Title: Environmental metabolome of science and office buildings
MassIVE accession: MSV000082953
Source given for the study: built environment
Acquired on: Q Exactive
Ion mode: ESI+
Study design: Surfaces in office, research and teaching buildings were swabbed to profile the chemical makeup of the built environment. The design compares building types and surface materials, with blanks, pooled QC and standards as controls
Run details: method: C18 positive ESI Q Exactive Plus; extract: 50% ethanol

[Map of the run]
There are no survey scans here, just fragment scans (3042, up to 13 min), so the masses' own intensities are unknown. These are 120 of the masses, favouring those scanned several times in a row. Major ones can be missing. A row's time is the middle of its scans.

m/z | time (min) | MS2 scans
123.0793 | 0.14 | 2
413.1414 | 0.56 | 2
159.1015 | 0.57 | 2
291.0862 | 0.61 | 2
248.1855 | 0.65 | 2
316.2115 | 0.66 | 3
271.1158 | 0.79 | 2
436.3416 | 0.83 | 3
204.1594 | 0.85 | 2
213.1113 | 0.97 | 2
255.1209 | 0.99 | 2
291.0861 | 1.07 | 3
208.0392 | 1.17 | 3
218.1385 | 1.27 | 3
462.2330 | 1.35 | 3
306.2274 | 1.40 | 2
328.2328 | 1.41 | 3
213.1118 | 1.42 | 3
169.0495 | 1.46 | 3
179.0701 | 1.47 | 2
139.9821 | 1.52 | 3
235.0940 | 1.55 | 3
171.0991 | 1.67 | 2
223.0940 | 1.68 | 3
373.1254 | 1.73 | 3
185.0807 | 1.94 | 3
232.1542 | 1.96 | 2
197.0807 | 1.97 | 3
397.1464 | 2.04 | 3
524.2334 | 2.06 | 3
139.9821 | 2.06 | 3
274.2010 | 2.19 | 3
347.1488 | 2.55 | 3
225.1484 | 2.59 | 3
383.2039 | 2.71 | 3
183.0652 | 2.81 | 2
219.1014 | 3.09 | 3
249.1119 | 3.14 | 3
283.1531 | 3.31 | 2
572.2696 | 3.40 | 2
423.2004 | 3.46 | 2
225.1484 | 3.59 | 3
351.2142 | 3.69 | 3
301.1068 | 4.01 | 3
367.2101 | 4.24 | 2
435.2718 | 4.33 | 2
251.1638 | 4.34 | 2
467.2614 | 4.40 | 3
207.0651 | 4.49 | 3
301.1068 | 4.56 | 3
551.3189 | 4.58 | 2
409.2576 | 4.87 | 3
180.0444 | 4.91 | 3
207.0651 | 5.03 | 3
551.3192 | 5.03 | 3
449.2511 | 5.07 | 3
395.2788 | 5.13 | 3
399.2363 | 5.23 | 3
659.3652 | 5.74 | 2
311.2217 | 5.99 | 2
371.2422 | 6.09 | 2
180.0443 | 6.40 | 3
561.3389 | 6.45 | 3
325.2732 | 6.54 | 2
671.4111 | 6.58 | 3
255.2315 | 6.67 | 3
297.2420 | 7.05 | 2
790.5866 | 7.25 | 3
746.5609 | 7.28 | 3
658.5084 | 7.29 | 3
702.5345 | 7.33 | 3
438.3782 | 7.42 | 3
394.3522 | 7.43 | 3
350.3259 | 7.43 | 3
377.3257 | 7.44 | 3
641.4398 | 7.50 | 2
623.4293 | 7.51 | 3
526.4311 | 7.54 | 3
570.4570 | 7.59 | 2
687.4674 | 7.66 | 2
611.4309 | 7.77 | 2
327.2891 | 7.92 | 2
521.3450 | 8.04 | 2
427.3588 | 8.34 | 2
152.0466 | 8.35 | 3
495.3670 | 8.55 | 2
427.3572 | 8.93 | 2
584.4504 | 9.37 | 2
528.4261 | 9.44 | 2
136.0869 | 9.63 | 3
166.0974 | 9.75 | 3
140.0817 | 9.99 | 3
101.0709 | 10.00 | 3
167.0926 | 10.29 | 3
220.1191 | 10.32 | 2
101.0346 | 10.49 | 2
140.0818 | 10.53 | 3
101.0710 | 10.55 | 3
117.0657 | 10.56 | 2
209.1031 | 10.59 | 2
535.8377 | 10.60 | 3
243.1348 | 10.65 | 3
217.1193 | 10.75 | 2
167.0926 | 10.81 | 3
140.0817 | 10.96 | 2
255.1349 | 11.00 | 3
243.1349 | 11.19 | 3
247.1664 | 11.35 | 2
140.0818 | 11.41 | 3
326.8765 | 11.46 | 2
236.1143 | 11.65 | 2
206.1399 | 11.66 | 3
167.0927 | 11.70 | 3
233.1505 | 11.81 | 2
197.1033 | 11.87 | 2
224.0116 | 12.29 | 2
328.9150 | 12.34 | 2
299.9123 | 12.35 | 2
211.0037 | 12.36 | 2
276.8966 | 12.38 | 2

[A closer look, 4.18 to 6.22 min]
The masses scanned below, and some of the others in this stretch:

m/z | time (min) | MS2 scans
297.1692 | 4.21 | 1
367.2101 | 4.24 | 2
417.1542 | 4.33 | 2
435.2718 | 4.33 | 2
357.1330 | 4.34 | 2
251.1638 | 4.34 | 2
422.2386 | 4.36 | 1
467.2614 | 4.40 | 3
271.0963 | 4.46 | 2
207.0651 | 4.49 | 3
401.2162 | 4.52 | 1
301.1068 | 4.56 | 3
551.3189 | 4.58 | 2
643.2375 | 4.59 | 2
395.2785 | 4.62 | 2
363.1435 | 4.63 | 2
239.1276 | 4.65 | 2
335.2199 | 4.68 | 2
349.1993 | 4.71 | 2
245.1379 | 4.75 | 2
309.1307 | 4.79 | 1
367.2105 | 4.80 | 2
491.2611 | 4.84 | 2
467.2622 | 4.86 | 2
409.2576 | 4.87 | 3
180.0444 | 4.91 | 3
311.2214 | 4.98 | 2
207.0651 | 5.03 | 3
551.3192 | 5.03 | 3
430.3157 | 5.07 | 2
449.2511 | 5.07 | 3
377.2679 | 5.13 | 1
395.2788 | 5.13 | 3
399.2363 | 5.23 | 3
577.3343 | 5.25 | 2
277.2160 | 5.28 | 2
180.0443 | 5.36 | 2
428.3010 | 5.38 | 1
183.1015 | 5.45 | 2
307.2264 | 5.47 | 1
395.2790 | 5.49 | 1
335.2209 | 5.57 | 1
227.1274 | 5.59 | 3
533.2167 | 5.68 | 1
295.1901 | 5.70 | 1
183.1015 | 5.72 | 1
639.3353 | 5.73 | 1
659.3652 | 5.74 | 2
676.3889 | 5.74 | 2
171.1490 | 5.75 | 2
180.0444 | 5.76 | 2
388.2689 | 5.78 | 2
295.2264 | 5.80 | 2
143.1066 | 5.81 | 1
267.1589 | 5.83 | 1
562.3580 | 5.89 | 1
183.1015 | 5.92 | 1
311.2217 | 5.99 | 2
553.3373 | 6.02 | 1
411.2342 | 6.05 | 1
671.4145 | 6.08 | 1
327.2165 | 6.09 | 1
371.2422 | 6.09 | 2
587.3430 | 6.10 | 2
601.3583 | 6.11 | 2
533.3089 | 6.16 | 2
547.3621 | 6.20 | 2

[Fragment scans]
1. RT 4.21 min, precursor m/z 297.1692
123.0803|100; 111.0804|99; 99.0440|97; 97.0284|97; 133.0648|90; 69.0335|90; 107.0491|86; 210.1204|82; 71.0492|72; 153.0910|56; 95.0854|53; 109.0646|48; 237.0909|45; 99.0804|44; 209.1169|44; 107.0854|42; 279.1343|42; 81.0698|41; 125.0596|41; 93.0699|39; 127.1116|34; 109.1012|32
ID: Ion formula C16H25O5+; adduct and structure open. (p = 0.98).
Peaks:
- 209.1169 = C12H17O3+ (C4H8O2 lost)
- 153.0910 = C9H13O2+
- 133.0648 = C9H9O+
- 127.1116 = C8H15O+
- 125.0596 = C7H9O2+
- 111.0804 = C7H11O+
- 109.1012 = C8H13+
- 109.0646 = C7H9O+
- 107.0854 = C8H11+
- 107.0491 = C7H7O+
- 99.0804 = C6H11O+
- 99.0440 = C5H7O2+
- 97.0284 = C5H5O2+
- 95.0854 = C7H11+
- 93.0699 = C7H9+
- 81.0698 = C6H9+
- 71.0492 = C4H7O+
- 69.0335 = C4H5O+

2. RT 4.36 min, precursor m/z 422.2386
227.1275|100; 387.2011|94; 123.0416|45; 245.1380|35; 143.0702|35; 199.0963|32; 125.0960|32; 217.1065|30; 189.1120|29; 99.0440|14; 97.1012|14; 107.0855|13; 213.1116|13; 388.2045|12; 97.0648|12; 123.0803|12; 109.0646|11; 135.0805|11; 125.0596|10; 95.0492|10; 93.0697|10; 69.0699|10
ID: Ion formula C19H36NO9+; adduct and structure open. Another ion of the same compound would help confirm this. (p = 0.95).
Peaks:
- 387.2011 = C19H31O8+ (H2O + NH3 lost)
- 245.1380 = C12H21O5+
- 227.1275 = C12H19O4+
- 217.1065 = C10H17O5+
- 213.1116 = C11H17O4+
- 199.0963 = C10H15O4+
- 189.1120 = C9H17O4+
- 143.0702 = C7H11O3+
- 135.0805 = C9H11O+
- 125.0596 = C7H9O2+
- 109.0646 = C7H9O+
- 107.0855 = C8H11+
- 99.0440 = C5H7O2+
- 97.1012 = C7H13+
- 97.0648 = C6H9O+
- 95.0492 = C6H7O+
- 93.0697 = C7H9+
- 69.0699 = C5H9+

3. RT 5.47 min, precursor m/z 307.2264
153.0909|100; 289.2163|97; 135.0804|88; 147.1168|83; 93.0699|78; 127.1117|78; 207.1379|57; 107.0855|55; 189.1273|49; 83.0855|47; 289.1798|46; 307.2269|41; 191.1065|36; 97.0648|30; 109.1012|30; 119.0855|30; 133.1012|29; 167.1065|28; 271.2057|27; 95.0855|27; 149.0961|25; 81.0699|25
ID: Ion formula C19H31O3+; adduct and structure open. (p = 1.00).
Peaks:
- 307.2269 = precursor
- 289.2163 = C19H29O2+ (H2O lost)
- 271.2057 = C19H27O+ (2 H2O lost)
- 207.1379 = C13H19O2+
- 191.1065 = C12H15O2+
- 189.1273 = C13H17O+
- 167.1065 = C10H15O2+
- 153.0909 = C9H13O2+
- 149.0961 = C10H13O+
- 147.1168 = C11H15+
- 135.0804 = C9H11O+
- 133.1012 = C10H13+
- 127.1117 = C8H15O+
- 119.0855 = C9H11+
- 109.1012 = C8H13+
- 107.0855 = C8H11+
- 97.0648 = C6H9O+
- 95.0855 = C7H11+
- 93.0699 = C7H9+
- 83.0855 = C6H11+
- 81.0699 = C6H9+

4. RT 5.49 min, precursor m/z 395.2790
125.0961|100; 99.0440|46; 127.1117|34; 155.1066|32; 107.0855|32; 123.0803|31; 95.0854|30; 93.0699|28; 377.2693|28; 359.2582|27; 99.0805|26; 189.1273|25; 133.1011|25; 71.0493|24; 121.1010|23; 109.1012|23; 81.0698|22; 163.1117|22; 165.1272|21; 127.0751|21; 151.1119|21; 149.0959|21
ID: Ion formula C23H39O5+; adduct and structure open. (p = 0.98).
Peaks:
- 377.2693 = C23H37O4+ (H2O lost)
- 359.2582 = C23H35O3+ (2 H2O lost)
- 189.1273 = C13H17O+
- 165.1272 = C11H17O+
- 163.1117 = C11H15O+
- 155.1066 = C9H15O2+
- 151.1119 = C10H15O+
- 149.0959 = C10H13O+
- 133.1011 = C10H13+
- 127.1117 = C8H15O+
- 127.0751 = C7H11O2+
- 109.1012 = C8H13+
- 107.0855 = C8H11+
- 99.0805 = C6H11O+
- 99.0440 = C5H7O2+
- 95.0854 = C7H11+
- 93.0699 = C7H9+
- 81.0698 = C6H9+
- 71.0493 = C4H7O+

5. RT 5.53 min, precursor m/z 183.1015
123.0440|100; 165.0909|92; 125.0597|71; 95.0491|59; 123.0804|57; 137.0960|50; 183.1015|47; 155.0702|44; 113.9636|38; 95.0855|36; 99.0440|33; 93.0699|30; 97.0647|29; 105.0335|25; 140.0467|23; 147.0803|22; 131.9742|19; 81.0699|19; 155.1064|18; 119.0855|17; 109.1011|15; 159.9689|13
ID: Ion formula C10H15O3+; adduct and structure open. (p = 1.00).
Peaks:
- 183.1015 = precursor
- 165.0909 = C10H13O2+ (H2O lost)
- 155.1064 = C9H15O2+ (CO lost)
- 155.0702 = C8H11O3+ (C2H4 lost)
- 147.0803 = C10H11O+ (2 H2O lost)
- 140.0467 = C7H8O3+•
- 137.0960 = C9H13O+ (CH2O2 lost)
- 125.0597 = C7H9O2+ (C3H6O lost)
- 123.0440 = C7H7O2+ (C3H8O lost)
- 119.0855 = C9H11+ (CH2O2 + H2O lost)
- 109.1011 = C8H13+ (C2H2O3 lost)
- 105.0335 = C7H5O+
- 99.0440 = C5H7O2+ (C5H8O lost)
- 97.0647 = C6H9O+ (C4H6O2 lost)
- 95.0855 = C7H11+ (C3H4O3 lost)
- 95.0491 = C6H7O+ (C4H8O2 lost)
- 93.0699 = C7H9+ (C3H6O3 lost)
- 81.0699 = C6H9+

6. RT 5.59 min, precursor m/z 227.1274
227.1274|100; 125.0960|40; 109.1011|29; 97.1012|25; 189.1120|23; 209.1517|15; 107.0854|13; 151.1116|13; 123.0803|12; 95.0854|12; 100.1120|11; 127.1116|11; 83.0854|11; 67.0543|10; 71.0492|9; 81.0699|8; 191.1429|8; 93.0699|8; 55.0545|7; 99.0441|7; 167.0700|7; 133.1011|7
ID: Ion formula C12H19O4+; adduct and structure open. Possibly formed in the source. (p = 0.99).
Peaks:
- 227.1274 = precursor
- 189.1120 = C9H17O4+ (C3H2 lost)
- 167.0700 = C9H11O3+ (C3H8O lost)
- 151.1116 = C10H15O+ (C2H4O3 lost)
- 133.1011 = C10H13+ (C2H6O4 lost)
- 127.1116 = C8H15O+
- 109.1011 = C8H13+
- 107.0854 = C8H11+
- 99.0441 = C5H7O2+
- 97.1012 = C7H13+
- 95.0854 = C7H11+
- 93.0699 = C7H9+
- 83.0854 = C6H11+
- 81.0699 = C6H9+
- 71.0492 = C4H7O+
- 67.0543 = C5H7+
- 55.0545 = C4H7+

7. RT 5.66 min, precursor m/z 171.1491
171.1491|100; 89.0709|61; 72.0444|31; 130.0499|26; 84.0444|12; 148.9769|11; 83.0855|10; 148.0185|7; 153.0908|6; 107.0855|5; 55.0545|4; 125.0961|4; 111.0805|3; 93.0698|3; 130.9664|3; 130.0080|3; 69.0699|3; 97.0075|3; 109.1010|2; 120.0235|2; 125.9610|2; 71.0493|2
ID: Likely formula C9H18N2O ([M+H]+, ion C9H19N2O+). (p = 0.91).
Peaks:
- 171.1491 = precursor
- 111.0805 = C7H11O+ (C2H8N2 lost)
- 107.0855 = C8H11+
- 93.0698 = C7H9+
- 89.0709 = C3H9N2O+ (C6H10 lost)
- 84.0444 = C4H6NO+ (C5H13N lost)
- 83.0855 = C6H11+ (C3H8N2O lost)
- 72.0444 = C3H6NO+ (C6H13N lost)
- 69.0699 = C5H9+
- 55.0545 = C4H7+
Possible structures for C9H18N2O [M+H]+ (probability):
- 3-Cyclohexyl-1,1-dimethylurea, CN(C)C(=O)NC1CCCCC1: 14%
- other: 86%

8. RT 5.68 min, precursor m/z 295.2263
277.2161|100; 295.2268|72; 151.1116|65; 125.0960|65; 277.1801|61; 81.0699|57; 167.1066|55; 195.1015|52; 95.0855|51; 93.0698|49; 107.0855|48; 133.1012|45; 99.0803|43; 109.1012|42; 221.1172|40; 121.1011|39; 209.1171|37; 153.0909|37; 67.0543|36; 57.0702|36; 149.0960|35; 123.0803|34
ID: Ion formula C18H31O3+; adduct and structure open. (p = 1.00).
Peaks:
- 295.2268 = precursor
- 277.2161 = C18H29O2+ (H2O lost)
- 209.1171 = C12H17O3+ (C6H14 lost)
- 195.1015 = C11H15O3+
- 167.1066 = C10H15O2+
- 153.0909 = C9H13O2+
- 151.1116 = C10H15O+
- 149.0960 = C10H13O+
- 133.1012 = C10H13+
- 109.1012 = C8H13+
- 107.0855 = C8H11+
- 99.0803 = C6H11O+
- 95.0855 = C7H11+
- 93.0698 = C7H9+
- 81.0699 = C6H9+
- 67.0543 = C5H7+
- 57.0702 = C4H9+

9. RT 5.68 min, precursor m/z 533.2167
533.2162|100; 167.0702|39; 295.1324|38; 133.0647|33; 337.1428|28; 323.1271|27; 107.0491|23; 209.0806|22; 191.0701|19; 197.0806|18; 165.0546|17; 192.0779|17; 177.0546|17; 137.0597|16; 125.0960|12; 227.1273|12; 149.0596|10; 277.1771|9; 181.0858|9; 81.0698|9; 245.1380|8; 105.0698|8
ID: Level 4: C31H33O8+.
Peaks:
- 533.2162 = precursor
- 337.1428 = C21H21O4+
- 323.1271 = C20H19O4+
- 295.1324 = C19H19O3+
- 245.1380 = C12H21O5+
- 227.1273 = C12H19O4+
- 209.0806 = C11H13O4+
- 197.0806 = C10H13O4+
- 192.0779 = C11H12O3+•
- 191.0701 = C11H11O3+
- 181.0858 = C10H13O3+
- 177.0546 = C10H9O3+
- 167.0702 = C9H11O3+
- 165.0546 = C9H9O3+
- 149.0596 = C9H9O2+
- 137.0597 = C8H9O2+
- 133.0647 = C9H9O+
- 107.0491 = C7H7O+
- 105.0698 = C8H9+
- 81.0698 = C6H9+

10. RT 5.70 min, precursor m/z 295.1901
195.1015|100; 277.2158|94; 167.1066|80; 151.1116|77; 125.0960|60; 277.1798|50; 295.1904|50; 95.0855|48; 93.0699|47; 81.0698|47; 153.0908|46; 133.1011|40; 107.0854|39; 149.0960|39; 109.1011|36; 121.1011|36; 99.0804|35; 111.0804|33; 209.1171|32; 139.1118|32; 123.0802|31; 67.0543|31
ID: Ion formula C17H27O4+; adduct and structure open. (p = 1.00).
Peaks:
- 295.1904 = precursor
- 277.1798 = C17H25O3+ (H2O lost)
- 209.1171 = C12H17O3+ (C5H10O lost)
- 195.1015 = C11H15O3+
- 167.1066 = C10H15O2+
- 153.0908 = C9H13O2+
- 151.1116 = C10H15O+
- 149.0960 = C10H13O+
- 139.1118 = C9H15O+
- 133.1011 = C10H13+
- 111.0804 = C7H11O+
- 109.1011 = C8H13+
- 107.0854 = C8H11+
- 99.0804 = C6H11O+
- 95.0855 = C7H11+
- 93.0699 = C7H9+
- 81.0698 = C6H9+
- 67.0543 = C5H7+

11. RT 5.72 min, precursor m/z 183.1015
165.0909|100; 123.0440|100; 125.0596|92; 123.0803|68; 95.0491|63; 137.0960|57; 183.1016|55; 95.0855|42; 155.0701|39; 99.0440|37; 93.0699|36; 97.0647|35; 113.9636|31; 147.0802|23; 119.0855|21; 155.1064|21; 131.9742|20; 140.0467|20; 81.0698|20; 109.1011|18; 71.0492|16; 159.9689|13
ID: Ion formula C10H15O3+; adduct and structure open. (p = 1.00).
Peaks:
- 183.1016 = precursor
- 165.0909 = C10H13O2+ (H2O lost)
- 155.1064 = C9H15O2+ (CO lost)
- 155.0701 = C8H11O3+ (C2H4 lost)
- 147.0802 = C10H11O+ (2 H2O lost)
- 140.0467 = C7H8O3+•
- 137.0960 = C9H13O+ (CH2O2 lost)
- 125.0596 = C7H9O2+ (C3H6O lost)
- 123.0440 = C7H7O2+ (C3H8O lost)
- 119.0855 = C9H11+ (CH2O2 + H2O lost)
- 109.1011 = C8H13+ (C2H2O3 lost)
- 99.0440 = C5H7O2+ (C5H8O lost)
- 97.0647 = C6H9O+ (C4H6O2 lost)
- 95.0855 = C7H11+ (C3H4O3 lost)
- 95.0491 = C6H7O+ (C4H8O2 lost)
- 93.0699 = C7H9+ (C3H6O3 lost)
- 81.0698 = C6H9+
- 71.0492 = C4H7O+

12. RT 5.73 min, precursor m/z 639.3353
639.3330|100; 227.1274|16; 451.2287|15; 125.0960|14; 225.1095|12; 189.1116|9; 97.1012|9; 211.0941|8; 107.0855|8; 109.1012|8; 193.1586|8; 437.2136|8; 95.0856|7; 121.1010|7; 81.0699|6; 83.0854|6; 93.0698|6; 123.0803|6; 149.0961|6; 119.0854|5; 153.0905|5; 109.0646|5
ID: Likely formula C31H52O12 ([M+Na]+, ion C31H52NaO12+). Another ion of the same compound would help confirm this. (p = 0.91).
Peaks:
- 639.3330 = precursor
- 451.2287 = C22H36NaO8+
- 437.2136 = C21H34NaO8+
- 227.1274 = C12H19O4+
- 225.1095 = C10H18NaO4+
- 211.0941 = C9H16NaO4+
- 193.1586 = C13H21O+
- 189.1116 = C9H17O4+
- 153.0905 = C9H13O2+
- 149.0961 = C10H13O+
- 119.0854 = C9H11+
- 109.1012 = C8H13+
- 109.0646 = C7H9O+
- 107.0855 = C8H11+
- 97.1012 = C7H13+
- 95.0856 = C7H11+
- 93.0698 = C7H9+
- 83.0854 = C6H11+
- 81.0699 = C6H9+

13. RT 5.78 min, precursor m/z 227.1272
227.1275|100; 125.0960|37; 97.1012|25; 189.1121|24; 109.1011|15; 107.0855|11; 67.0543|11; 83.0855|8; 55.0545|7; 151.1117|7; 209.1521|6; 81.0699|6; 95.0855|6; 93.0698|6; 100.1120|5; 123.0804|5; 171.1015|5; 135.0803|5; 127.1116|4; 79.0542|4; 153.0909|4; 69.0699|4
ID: Ion formula C12H19O4+; adduct and structure open. (p = 0.99).
Peaks:
- 227.1275 = precursor
- 189.1121 = C9H17O4+ (C3H2 lost)
- 171.1015 = C9H15O3+ (C3H4O lost)
- 153.0909 = C9H13O2+ (C3H6O2 lost)
- 151.1117 = C10H15O+ (C2H4O3 lost)
- 135.0803 = C9H11O+ (C3H8O3 lost)
- 127.1116 = C8H15O+
- 109.1011 = C8H13+
- 107.0855 = C8H11+
- 97.1012 = C7H13+
- 95.0855 = C7H11+
- 93.0698 = C7H9+
- 83.0855 = C6H11+
- 81.0699 = C6H9+
- 79.0542 = C6H7+
- 69.0699 = C5H9+
- 67.0543 = C5H7+
- 55.0545 = C4H7+

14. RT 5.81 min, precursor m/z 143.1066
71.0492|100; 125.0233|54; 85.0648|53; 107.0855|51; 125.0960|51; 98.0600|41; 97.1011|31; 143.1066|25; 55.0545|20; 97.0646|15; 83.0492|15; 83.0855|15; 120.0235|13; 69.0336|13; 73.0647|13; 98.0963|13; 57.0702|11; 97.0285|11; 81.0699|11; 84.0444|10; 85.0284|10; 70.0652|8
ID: Ion formula C8H15O2+; adduct and structure open. (p = 1.00).
Peaks:
- 143.1066 = precursor
- 107.0855 = C8H11+ (2 H2O lost)
- 97.1011 = C7H13+ (CH2O2 lost)
- 97.0646 = C6H9O+ (C2H6O lost)
- 85.0648 = C5H9O+ (C3H6O lost)
- 85.0284 = C4H5O2+ (C4H10 lost)
- 83.0855 = C6H11+ (C2H4O2 lost)
- 83.0492 = C5H7O+ (C3H8O lost)
- 81.0699 = C6H9+ (C2H6O2 lost)
- 73.0647 = C4H9O+ (C4H6O lost)
- 71.0492 = C4H7O+ (C4H8O lost)
- 69.0336 = C4H5O+ (C4H10O lost)
- 57.0702 = C4H9+ (C4H6O2 lost)
- 55.0545 = C4H7+ (C4H8O2 lost)

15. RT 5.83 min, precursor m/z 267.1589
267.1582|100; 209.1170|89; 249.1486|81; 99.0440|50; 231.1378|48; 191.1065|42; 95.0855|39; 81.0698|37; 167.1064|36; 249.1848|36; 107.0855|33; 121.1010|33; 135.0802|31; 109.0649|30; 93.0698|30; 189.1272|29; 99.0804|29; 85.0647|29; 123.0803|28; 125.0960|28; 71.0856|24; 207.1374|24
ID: Ion formula C15H23O4+; adduct and structure open. (p = 1.00).
Peaks:
- 267.1582 = precursor
- 249.1486 = C15H21O3+ (H2O lost)
- 231.1378 = C15H19O2+ (2 H2O lost)
- 209.1170 = C12H17O3+ (C3H6O lost)
- 207.1374 = C13H19O2+ (C2H4O2 lost)
- 191.1065 = C12H15O2+ (C3H8O2 lost)
- 189.1272 = C13H17O+ (C2H6O3 lost)
- 167.1064 = C10H15O2+
- 135.0802 = C9H11O+
- 109.0649 = C7H9O+
- 107.0855 = C8H11+
- 99.0804 = C6H11O+
- 99.0440 = C5H7O2+
- 95.0855 = C7H11+
- 93.0698 = C7H9+
- 85.0647 = C5H9O+
- 81.0698 = C6H9+
- 71.0856 = C5H11+

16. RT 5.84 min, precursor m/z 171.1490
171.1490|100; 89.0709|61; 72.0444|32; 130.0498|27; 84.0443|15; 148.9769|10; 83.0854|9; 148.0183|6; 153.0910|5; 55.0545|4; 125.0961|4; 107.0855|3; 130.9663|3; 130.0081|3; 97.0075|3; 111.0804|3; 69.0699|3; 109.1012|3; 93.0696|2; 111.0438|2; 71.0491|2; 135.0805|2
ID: Likely formula C9H18N2O ([M+H]+, ion C9H19N2O+). (p = 0.91).
Peaks:
- 171.1490 = precursor
- 111.0804 = C7H11O+ (C2H8N2 lost)
- 109.1012 = C8H13+ (CH6N2O lost)
- 107.0855 = C8H11+
- 89.0709 = C3H9N2O+ (C6H10 lost)
- 84.0443 = C4H6NO+ (C5H13N lost)
- 83.0854 = C6H11+ (C3H8N2O lost)
- 72.0444 = C3H6NO+ (C6H13N lost)
- 69.0699 = C5H9+
- 55.0545 = C4H7+
Possible structures for C9H18N2O [M+H]+ (probability):
- 3-Cyclohexyl-1,1-dimethylurea, CN(C)C(=O)NC1CCCCC1: 14%
- other: 86%

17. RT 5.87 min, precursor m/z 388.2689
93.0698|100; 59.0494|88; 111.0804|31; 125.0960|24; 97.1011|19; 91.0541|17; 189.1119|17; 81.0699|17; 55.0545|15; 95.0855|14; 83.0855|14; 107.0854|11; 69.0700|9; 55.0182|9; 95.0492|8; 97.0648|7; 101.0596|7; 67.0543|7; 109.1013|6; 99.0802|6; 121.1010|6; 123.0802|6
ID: Likely formula C20H34O6 ([M+NH4]+, ion C20H38NO6+). (p = 0.85).
Peaks:
- 189.1119 = C9H17O4+
- 111.0804 = C7H11O+
- 109.1013 = C8H13+
- 107.0854 = C8H11+
- 101.0596 = C5H9O2+
- 99.0802 = C6H11O+
- 97.1011 = C7H13+
- 97.0648 = C6H9O+
- 95.0855 = C7H11+
- 95.0492 = C6H7O+
- 93.0698 = C7H9+
- 91.0541 = C7H7+
- 83.0855 = C6H11+
- 81.0699 = C6H9+
- 69.0700 = C5H9+
- 67.0543 = C5H7+
- 59.0494 = C3H7O+
- 55.0545 = C4H7+
- 55.0182 = C3H3O+

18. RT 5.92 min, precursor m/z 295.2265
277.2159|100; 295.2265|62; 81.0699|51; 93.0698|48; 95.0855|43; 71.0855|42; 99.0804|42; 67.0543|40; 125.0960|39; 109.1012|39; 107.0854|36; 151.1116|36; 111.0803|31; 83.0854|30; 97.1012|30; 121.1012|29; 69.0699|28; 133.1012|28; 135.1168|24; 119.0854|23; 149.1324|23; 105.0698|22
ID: Ion formula C18H31O3+; adduct and structure open. (p = 1.00).
Peaks:
- 295.2265 = precursor
- 277.2159 = C18H29O2+ (H2O lost)
- 151.1116 = C10H15O+
- 149.1324 = C11H17+
- 135.1168 = C10H15+
- 133.1012 = C10H13+
- 119.0854 = C9H11+
- 111.0803 = C7H11O+
- 109.1012 = C8H13+
- 107.0854 = C8H11+
- 105.0698 = C8H9+
- 99.0804 = C6H11O+
- 97.1012 = C7H13+
- 95.0855 = C7H11+
- 93.0698 = C7H9+
- 83.0854 = C6H11+
- 81.0699 = C6H9+
- 71.0855 = C5H11+
- 69.0699 = C5H9+
- 67.0543 = C5H7+

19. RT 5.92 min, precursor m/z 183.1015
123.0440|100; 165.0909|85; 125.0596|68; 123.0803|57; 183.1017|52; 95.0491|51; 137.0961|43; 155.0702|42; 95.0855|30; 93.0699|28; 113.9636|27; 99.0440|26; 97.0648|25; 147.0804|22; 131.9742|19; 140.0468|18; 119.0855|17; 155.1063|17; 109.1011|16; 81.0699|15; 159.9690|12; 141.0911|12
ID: Ion formula C10H15O3+; adduct and structure open. (p = 1.00).
Peaks:
- 183.1017 = precursor
- 165.0909 = C10H13O2+ (H2O lost)
- 155.1063 = C9H15O2+ (CO lost)
- 155.0702 = C8H11O3+ (C2H4 lost)
- 147.0804 = C10H11O+ (2 H2O lost)
- 141.0911 = C8H13O2+ (C2H2O lost)
- 140.0468 = C7H8O3+•
- 137.0961 = C9H13O+ (CH2O2 lost)
- 125.0596 = C7H9O2+ (C3H6O lost)
- 123.0440 = C7H7O2+ (C3H8O lost)
- 119.0855 = C9H11+ (CH2O2 + H2O lost)
- 109.1011 = C8H13+ (C2H2O3 lost)
- 99.0440 = C5H7O2+ (C5H8O lost)
- 97.0648 = C6H9O+ (C4H6O2 lost)
- 95.0855 = C7H11+ (C3H4O3 lost)
- 95.0491 = C6H7O+ (C4H8O2 lost)
- 93.0699 = C7H9+ (C3H6O3 lost)
- 81.0699 = C6H9+

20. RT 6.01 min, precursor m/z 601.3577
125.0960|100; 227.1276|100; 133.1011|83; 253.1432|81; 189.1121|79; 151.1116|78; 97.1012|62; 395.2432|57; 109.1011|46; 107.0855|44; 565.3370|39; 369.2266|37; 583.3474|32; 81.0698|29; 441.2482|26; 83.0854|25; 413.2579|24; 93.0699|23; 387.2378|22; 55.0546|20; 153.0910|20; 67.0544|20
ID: Formula only (level 4): ion C31H53O11+; adduct uncertain.
Peaks:
- 583.3474 = C31H51O10+ (H2O lost)
- 565.3370 = C31H49O9+ (2 H2O lost)
- 441.2482 = C23H37O8+
- 395.2432 = C22H35O6+
- 387.2378 = C20H35O7+
- 369.2266 = C20H33O6+
- 253.1432 = C14H21O4+
- 227.1276 = C12H19O4+
- 189.1121 = C9H17O4+
- 153.0910 = C9H13O2+
- 151.1116 = C10H15O+
- 133.1011 = C10H13+
- 109.1011 = C8H13+
- 107.0855 = C8H11+
- 97.1012 = C7H13+
- 93.0699 = C7H9+
- 83.0854 = C6H11+
- 81.0698 = C6H9+
- 67.0544 = C5H7+
- 55.0546 = C4H7+

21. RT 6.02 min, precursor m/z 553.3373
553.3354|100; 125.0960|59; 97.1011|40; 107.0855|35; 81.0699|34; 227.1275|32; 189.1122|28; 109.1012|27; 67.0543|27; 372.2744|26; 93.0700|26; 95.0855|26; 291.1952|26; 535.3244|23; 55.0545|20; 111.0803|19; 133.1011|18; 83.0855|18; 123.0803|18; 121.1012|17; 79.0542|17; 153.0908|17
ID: The ion is best explained as C30H49O9+.
Peaks:
- 553.3354 = precursor
- 535.3244 = C30H47O8+ (H2O lost)
- 291.1952 = C18H27O3+
- 227.1275 = C12H19O4+
- 189.1122 = C9H17O4+
- 153.0908 = C9H13O2+
- 133.1011 = C10H13+
- 111.0803 = C7H11O+
- 109.1012 = C8H13+
- 107.0855 = C8H11+
- 97.1011 = C7H13+
- 95.0855 = C7H11+
- 93.0700 = C7H9+
- 83.0855 = C6H11+
- 81.0699 = C6H9+
- 79.0542 = C6H7+
- 67.0543 = C5H7+
- 55.0545 = C4H7+

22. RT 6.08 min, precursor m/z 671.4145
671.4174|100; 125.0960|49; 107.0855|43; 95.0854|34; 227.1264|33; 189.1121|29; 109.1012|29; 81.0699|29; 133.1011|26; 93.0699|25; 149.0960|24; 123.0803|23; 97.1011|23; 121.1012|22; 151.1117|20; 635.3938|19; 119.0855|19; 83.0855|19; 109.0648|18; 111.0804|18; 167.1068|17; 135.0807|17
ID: Formula C39H58O9 ([M+H]+), rings plus double bonds: 11. No structure assigned.
Peaks:
- 671.4174 = precursor
- 635.3938 = C39H55O7+ (2 H2O lost)
- 189.1121 = C9H17O4+
- 167.1068 = C10H15O2+
- 151.1117 = C10H15O+
- 149.0960 = C10H13O+
- 135.0807 = C9H11O+
- 133.1011 = C10H13+
- 119.0855 = C9H11+
- 111.0804 = C7H11O+
- 109.1012 = C8H13+
- 109.0648 = C7H9O+
- 107.0855 = C8H11+
- 97.1011 = C7H13+
- 95.0854 = C7H11+
- 93.0699 = C7H9+
- 83.0855 = C6H11+
- 81.0699 = C6H9+

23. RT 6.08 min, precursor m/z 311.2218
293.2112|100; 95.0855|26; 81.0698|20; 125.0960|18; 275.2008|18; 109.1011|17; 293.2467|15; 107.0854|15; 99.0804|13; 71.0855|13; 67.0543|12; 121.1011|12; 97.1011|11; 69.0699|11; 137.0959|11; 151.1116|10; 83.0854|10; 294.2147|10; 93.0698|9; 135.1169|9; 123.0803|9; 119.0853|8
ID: Ion formula C18H31O4+; adduct and structure open. (p = 1.00).
Peaks:
- 293.2112 = C18H29O3+ (H2O lost)
- 275.2008 = C18H27O2+ (2 H2O lost)
- 151.1116 = C10H15O+
- 137.0959 = C9H13O+
- 135.1169 = C10H15+
- 119.0853 = C9H11+
- 109.1011 = C8H13+
- 107.0854 = C8H11+
- 99.0804 = C6H11O+
- 97.1011 = C7H13+
- 95.0855 = C7H11+
- 93.0698 = C7H9+
- 83.0854 = C6H11+
- 81.0698 = C6H9+
- 71.0855 = C5H11+
- 69.0699 = C5H9+
- 67.0543 = C5H7+

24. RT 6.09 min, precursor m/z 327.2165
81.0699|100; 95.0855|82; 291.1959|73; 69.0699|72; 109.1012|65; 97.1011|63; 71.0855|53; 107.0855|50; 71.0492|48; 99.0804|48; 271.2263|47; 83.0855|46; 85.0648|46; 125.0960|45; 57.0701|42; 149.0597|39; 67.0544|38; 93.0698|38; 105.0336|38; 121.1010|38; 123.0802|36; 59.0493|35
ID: Tentative composition C18H31O5+. (p = 0.80).
Peaks:
- 291.1959 = C18H27O3+ (2 H2O lost)
- 271.2263 = C16H31O3+ (C2O2 lost)
- 149.0597 = C9H9O2+
- 109.1012 = C8H13+
- 107.0855 = C8H11+
- 105.0336 = C7H5O+
- 99.0804 = C6H11O+
- 97.1011 = C7H13+
- 95.0855 = C7H11+
- 93.0698 = C7H9+
- 85.0648 = C5H9O+
- 83.0855 = C6H11+
- 81.0699 = C6H9+
- 71.0855 = C5H11+
- 71.0492 = C4H7O+
- 69.0699 = C5H9+
- 67.0544 = C5H7+
- 59.0493 = C3H7O+
- 57.0701 = C4H9+

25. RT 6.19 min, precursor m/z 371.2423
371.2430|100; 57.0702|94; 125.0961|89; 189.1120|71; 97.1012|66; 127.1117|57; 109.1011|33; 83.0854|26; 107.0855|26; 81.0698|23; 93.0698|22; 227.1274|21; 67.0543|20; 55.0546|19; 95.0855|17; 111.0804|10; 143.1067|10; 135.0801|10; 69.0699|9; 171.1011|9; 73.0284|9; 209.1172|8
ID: Tentative composition C20H35O6+. (p = 0.88).
Peaks:
- 371.2430 = precursor
- 227.1274 = C12H19O4+
- 209.1172 = C12H17O3+
- 189.1120 = C9H17O4+
- 171.1011 = C9H15O3+
- 143.1067 = C8H15O2+
- 135.0801 = C9H11O+
- 127.1117 = C8H15O+
- 111.0804 = C7H11O+
- 109.1011 = C8H13+
- 107.0855 = C8H11+
- 97.1012 = C7H13+
- 95.0855 = C7H11+
- 93.0698 = C7H9+
- 83.0854 = C6H11+
- 81.0698 = C6H9+
- 73.0284 = C3H5O2+
- 69.0699 = C5H9+
- 67.0543 = C5H7+
- 57.0702 = C4H9+
- 55.0546 = C4H7+

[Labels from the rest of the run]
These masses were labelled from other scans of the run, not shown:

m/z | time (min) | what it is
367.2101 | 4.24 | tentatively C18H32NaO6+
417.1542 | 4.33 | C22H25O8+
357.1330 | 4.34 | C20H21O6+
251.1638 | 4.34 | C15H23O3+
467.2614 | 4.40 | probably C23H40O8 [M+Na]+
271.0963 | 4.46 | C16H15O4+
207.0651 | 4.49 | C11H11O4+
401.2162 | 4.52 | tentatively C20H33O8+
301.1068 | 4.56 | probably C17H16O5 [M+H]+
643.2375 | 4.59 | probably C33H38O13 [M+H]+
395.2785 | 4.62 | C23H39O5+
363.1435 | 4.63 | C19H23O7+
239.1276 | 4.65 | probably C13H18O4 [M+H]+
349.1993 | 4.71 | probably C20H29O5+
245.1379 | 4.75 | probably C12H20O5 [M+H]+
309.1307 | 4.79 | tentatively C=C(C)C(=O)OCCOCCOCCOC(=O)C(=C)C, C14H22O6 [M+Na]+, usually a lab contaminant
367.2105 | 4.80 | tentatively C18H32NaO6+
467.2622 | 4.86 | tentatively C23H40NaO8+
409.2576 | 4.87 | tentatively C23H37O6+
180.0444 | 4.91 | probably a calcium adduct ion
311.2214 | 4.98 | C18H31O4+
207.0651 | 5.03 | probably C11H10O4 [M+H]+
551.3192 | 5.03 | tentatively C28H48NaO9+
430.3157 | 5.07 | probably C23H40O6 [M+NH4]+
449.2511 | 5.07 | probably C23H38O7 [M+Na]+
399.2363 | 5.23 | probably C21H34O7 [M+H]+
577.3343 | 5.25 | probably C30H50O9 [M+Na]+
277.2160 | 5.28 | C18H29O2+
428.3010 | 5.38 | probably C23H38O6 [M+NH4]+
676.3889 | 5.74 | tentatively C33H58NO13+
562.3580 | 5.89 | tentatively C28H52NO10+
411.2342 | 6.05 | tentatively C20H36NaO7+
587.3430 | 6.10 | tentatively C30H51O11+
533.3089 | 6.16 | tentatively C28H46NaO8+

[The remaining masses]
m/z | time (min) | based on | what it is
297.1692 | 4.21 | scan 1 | C16H25O5+
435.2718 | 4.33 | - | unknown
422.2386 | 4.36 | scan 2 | probably C19H36NO9+
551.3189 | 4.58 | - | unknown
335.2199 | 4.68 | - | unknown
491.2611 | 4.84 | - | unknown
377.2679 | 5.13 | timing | probably [M+H-2H2O]+ of the molecule that gives 430.3157 (C23H40O6)
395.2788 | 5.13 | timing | probably [M+H-H2O]+ of the molecule that gives 430.3157 (C23H40O6)
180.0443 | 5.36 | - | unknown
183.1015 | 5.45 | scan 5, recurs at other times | C10H15O3+ (perhaps background, or a peak's tail)
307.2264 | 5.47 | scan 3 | C19H31O3+
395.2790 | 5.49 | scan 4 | C23H39O5+
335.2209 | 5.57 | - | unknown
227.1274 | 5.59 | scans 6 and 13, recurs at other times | C12H19O4+ (perhaps background, or a peak's tail)
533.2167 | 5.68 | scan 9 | C31H33O8+
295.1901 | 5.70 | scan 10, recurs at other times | C17H27O4+ (perhaps background, or a peak's tail)
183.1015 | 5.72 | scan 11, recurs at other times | C10H15O3+ (perhaps background, or a peak's tail)
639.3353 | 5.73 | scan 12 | probably C31H52O12 [M+Na]+
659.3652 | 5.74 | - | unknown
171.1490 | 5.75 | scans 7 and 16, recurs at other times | probably C9H18N2O [M+H]+ (perhaps background, or a peak's tail)
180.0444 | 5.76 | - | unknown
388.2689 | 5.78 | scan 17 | probably C20H34O6 [M+NH4]+
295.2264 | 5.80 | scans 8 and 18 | C18H31O3+
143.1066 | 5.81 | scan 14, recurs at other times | C8H15O2+ (perhaps background, or a peak's tail)
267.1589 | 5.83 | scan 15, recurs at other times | C15H23O4+ (perhaps background, or a peak's tail)
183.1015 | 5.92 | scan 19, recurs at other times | C10H15O3+ (perhaps background, or a peak's tail)
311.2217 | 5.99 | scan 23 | C18H31O4+
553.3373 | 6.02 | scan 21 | C30H49O9+
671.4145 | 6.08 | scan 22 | probably C39H58O9 [M+H]+
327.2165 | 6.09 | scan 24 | tentatively C18H31O5+
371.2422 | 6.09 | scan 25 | tentatively C20H35O6+
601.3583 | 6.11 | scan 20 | C31H53O11+
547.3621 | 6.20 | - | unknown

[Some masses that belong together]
- At 5.07 min, 3 masses probably come from one molecule, C23H40O6: 430.3157 [M+NH4]+, 395.2788 [M+H-H2O]+ and 377.2679 [M+H-2H2O]+.